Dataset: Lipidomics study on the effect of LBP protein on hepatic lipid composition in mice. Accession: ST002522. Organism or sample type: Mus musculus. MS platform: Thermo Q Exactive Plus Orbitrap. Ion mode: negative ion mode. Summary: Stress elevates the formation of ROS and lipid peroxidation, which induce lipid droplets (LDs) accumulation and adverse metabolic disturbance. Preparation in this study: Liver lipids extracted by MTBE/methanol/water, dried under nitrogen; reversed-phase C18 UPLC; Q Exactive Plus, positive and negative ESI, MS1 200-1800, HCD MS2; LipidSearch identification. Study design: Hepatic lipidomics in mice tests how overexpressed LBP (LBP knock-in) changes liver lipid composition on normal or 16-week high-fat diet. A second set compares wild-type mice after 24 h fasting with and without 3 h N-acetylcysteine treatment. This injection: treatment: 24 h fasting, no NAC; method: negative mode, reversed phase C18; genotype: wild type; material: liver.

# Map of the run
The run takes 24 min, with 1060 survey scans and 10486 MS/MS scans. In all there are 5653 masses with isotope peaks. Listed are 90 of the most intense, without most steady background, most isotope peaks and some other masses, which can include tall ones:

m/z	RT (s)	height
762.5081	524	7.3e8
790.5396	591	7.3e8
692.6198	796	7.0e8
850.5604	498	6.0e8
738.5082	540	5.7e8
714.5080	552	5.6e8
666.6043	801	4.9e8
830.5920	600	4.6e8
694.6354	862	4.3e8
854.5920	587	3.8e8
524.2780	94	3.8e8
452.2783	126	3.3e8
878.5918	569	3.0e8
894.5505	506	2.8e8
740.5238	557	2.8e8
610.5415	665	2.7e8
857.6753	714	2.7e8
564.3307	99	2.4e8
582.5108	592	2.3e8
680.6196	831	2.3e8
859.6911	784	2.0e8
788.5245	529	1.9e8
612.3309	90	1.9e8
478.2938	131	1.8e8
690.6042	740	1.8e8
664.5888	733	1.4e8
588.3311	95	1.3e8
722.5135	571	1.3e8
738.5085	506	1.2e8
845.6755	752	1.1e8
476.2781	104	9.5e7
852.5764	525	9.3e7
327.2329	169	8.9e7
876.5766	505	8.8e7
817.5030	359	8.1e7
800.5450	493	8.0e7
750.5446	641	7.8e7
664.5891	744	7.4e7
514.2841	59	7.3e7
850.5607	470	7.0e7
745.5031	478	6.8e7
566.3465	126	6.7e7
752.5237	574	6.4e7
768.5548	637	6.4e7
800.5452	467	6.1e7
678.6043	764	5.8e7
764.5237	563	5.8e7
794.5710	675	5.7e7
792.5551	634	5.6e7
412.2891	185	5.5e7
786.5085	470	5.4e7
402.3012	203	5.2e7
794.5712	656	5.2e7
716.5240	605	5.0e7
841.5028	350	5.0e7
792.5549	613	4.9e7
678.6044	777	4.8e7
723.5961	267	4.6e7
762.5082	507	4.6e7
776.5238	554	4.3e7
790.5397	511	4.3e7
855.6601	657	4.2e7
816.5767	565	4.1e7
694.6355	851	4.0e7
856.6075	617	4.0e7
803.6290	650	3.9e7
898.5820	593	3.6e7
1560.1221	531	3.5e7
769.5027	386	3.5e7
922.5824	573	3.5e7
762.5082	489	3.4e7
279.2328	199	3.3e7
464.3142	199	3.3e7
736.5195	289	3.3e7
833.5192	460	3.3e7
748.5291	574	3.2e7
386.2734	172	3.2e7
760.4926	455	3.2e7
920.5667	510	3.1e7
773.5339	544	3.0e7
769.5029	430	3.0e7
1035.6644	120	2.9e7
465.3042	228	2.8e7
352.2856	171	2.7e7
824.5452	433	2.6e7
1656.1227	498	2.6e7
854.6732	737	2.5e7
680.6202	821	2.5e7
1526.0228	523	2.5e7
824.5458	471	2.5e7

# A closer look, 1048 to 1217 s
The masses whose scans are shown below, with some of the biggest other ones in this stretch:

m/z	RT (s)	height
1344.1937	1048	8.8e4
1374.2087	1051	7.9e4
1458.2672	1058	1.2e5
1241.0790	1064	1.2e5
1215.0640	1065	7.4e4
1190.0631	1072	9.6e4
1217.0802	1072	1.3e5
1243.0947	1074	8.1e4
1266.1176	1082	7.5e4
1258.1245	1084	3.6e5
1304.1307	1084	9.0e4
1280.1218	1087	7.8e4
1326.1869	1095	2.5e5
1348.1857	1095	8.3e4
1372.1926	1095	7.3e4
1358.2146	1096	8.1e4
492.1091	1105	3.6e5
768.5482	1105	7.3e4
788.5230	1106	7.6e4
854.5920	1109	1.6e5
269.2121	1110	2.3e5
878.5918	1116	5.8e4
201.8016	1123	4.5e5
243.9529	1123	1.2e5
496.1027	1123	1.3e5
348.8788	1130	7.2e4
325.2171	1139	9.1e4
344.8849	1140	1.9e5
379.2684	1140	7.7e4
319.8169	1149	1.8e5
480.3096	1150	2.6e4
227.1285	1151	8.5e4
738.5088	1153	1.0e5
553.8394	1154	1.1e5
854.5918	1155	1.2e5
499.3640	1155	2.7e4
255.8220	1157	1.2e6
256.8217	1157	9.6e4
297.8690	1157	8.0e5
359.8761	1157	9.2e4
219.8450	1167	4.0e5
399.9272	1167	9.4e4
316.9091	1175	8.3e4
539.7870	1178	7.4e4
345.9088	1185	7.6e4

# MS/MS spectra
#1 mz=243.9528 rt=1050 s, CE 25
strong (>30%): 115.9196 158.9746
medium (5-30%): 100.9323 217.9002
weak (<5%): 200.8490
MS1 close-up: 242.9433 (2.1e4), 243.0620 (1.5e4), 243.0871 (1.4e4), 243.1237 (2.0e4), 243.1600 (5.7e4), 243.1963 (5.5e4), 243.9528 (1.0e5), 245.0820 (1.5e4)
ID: Likely inorganic or metal-containing ion.

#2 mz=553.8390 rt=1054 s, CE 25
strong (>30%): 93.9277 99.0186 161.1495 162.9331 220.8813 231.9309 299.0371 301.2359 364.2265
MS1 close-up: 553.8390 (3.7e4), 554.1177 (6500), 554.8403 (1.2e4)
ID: Likely inorganic or metal-containing ion. A better scan would help confirm this.

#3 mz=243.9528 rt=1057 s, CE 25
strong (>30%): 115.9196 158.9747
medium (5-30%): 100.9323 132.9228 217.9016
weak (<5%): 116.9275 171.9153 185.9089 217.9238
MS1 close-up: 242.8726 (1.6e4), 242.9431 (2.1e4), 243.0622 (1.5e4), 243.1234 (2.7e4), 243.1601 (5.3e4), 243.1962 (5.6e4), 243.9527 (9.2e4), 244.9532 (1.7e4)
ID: Likely inorganic or metal-containing ion.

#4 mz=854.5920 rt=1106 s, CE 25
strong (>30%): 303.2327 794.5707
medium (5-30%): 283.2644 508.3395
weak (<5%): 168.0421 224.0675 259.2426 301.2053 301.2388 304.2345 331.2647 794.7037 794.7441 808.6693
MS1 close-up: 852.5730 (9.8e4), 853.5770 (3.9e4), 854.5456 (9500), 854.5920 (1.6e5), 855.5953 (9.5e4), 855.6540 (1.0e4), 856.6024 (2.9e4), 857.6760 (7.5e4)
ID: Level 3: PC 18:0_20:4 | C46H84NO8P | [M+HCOO]-. Double-bond positions are not determined.
Peaks: 283.2644 C18H35O2- | 303.2327 C20H31O2- | 508.3395 C25H51NO7P- | 794.5707 C45H81NO8P-

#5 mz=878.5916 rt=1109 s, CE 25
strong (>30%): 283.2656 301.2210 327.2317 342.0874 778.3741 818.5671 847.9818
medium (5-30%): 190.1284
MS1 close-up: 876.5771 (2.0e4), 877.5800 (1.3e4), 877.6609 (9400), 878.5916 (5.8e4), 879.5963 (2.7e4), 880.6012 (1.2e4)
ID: Level 3: PC 18:0_22:6 | C48H84NO8P | [M+HCOO]-. Chain lengths come from the fragments; sn-positions and double-bond positions are open.
Peaks: 327.2317 C22H31O2- | 342.0874 C15H19O7P-•

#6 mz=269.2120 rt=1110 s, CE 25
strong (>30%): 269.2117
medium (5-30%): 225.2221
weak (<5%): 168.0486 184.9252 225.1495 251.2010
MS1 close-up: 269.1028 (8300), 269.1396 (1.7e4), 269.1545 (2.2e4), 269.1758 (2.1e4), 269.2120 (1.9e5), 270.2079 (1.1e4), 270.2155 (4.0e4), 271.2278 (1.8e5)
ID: Ion formula C16H29O3-; adduct and structure open.
Peaks: 225.1495 C13H21O3- | 225.2221 C15H29O- | 251.2010 C16H27O2- | 269.2117 C16H29O3- (precursor)

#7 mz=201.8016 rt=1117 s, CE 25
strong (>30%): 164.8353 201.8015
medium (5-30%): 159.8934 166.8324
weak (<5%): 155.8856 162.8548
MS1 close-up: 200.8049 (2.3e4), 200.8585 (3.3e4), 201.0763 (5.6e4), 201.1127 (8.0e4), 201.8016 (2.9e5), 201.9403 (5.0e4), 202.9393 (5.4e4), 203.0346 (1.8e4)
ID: Likely inorganic or metal-containing ion.

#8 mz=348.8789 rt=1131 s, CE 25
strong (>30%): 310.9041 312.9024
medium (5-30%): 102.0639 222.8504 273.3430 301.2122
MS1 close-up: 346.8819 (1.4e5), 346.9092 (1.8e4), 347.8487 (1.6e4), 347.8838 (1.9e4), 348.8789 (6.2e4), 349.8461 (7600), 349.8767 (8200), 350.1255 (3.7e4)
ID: Likely inorganic or metal-containing ion.

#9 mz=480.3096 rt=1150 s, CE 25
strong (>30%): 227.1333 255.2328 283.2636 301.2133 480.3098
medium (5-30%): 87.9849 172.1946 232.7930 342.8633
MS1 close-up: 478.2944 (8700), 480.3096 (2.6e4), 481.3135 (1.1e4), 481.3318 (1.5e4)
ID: Tentatively the lipid LPE 18:0 (C23H48NO7P, [M-H]-).

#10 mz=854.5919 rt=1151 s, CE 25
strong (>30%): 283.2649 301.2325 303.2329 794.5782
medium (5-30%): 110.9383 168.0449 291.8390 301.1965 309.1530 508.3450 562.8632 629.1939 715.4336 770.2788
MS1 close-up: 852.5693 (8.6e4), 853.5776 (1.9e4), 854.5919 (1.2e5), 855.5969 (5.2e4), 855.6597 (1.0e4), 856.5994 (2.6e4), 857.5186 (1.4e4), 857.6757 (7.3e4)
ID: [M+HCOO]- of PC 38:4, C46H84NO8P.

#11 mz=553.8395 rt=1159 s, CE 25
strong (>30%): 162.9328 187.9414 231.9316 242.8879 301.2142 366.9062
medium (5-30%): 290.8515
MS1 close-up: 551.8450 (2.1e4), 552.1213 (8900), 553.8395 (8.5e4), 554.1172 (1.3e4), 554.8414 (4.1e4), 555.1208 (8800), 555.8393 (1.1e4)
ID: Likely inorganic or metal-containing ion.

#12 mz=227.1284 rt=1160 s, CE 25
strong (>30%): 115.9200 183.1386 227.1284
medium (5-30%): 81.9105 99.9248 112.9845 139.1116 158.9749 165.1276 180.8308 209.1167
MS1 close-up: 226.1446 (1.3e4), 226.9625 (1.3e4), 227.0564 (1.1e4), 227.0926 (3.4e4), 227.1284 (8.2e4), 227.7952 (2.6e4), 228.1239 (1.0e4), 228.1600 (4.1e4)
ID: Tentatively the lipid FA 12:2;O2 (C12H20O4, [M-H]-).

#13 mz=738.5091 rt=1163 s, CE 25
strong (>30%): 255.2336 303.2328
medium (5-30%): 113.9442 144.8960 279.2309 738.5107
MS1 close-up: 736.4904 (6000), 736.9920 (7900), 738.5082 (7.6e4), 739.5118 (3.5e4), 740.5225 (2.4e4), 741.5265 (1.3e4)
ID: Likely formula C41H74NO8P ([M-H]-, ion C41H73NO8P-).
Peaks: 255.2336 C16H31O2- | 303.2328 C20H31O2- | 738.5107 C41H73NO8P- (precursor)

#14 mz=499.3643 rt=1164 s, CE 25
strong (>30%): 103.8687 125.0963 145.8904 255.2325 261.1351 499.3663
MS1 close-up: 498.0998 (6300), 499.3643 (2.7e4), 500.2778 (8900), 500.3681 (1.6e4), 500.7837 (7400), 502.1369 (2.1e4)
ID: Tentative composition C28H51O7-.
Peaks: 125.0963 C8H13O- | 255.2325 C16H31O2- | 261.1351 C12H21O6- | 499.3663 C28H51O7- (precursor)

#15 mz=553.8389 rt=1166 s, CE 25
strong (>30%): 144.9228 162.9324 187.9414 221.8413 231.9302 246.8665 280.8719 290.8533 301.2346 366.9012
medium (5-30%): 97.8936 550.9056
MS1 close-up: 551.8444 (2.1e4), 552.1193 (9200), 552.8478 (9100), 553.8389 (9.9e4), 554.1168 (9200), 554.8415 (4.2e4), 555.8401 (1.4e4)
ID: Likely inorganic or metal-containing ion.

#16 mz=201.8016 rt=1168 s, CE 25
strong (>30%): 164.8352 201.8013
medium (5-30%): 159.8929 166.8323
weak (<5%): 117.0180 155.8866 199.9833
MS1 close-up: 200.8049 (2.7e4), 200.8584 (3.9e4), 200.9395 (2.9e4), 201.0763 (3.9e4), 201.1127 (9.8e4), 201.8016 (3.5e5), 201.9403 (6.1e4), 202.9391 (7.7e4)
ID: Likely inorganic or metal-containing ion.

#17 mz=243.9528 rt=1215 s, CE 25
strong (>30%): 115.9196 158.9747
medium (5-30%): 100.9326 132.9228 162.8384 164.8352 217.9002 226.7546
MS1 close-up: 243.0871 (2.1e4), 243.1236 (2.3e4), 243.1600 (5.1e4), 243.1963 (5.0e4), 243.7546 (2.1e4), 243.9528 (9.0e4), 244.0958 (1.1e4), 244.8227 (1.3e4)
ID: Likely inorganic or metal-containing ion.

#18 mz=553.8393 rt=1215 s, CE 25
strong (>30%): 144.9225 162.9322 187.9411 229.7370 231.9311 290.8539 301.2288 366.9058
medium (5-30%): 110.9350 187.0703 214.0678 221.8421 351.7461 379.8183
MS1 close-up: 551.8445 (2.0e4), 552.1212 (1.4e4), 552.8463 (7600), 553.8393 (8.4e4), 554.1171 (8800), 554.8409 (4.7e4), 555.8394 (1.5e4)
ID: Likely inorganic or metal-containing ion.

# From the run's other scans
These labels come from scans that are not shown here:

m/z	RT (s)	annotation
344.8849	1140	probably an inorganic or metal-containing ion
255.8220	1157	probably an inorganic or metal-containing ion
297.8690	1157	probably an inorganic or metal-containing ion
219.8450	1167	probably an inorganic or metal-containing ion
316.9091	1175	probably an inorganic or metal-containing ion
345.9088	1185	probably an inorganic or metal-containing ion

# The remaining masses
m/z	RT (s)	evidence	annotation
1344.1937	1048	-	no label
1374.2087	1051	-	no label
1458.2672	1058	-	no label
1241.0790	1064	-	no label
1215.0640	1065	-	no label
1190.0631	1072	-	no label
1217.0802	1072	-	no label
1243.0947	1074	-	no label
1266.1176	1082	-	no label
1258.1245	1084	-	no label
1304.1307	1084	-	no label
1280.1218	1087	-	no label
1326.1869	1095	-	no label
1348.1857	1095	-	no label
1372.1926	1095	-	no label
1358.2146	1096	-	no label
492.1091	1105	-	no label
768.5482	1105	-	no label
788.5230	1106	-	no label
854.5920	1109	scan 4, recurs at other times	PC 18:0_20:4, C46H84NO8P [M+HCOO]- (perhaps background, or a peak's tail)
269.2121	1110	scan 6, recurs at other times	C16H29O3- (perhaps background, or a peak's tail)
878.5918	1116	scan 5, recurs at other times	PC 18:0_22:6, C48H84NO8P [M+HCOO]- (perhaps background, or a peak's tail)
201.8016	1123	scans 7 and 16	probably an inorganic or metal-containing ion
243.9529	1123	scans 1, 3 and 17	probably an inorganic or metal-containing ion
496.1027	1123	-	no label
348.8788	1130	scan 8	probably an inorganic or metal-containing ion
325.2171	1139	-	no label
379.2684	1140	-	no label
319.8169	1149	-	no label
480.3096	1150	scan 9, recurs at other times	tentatively LPE 18:0, C23H48NO7P [M-H]- (perhaps background, or a peak's tail)
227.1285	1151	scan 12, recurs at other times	tentatively FA 12:2;O2, C12H20O4 [M-H]- (perhaps background, or a peak's tail)
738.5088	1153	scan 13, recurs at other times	probably C41H74NO8P [M-H]- (perhaps background, or a peak's tail)
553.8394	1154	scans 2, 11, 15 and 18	probably an inorganic or metal-containing ion
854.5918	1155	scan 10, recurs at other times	likely PC 38:4, C46H84NO8P [M+HCOO]- (perhaps background, or a peak's tail)
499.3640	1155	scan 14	tentatively C28H51O7-
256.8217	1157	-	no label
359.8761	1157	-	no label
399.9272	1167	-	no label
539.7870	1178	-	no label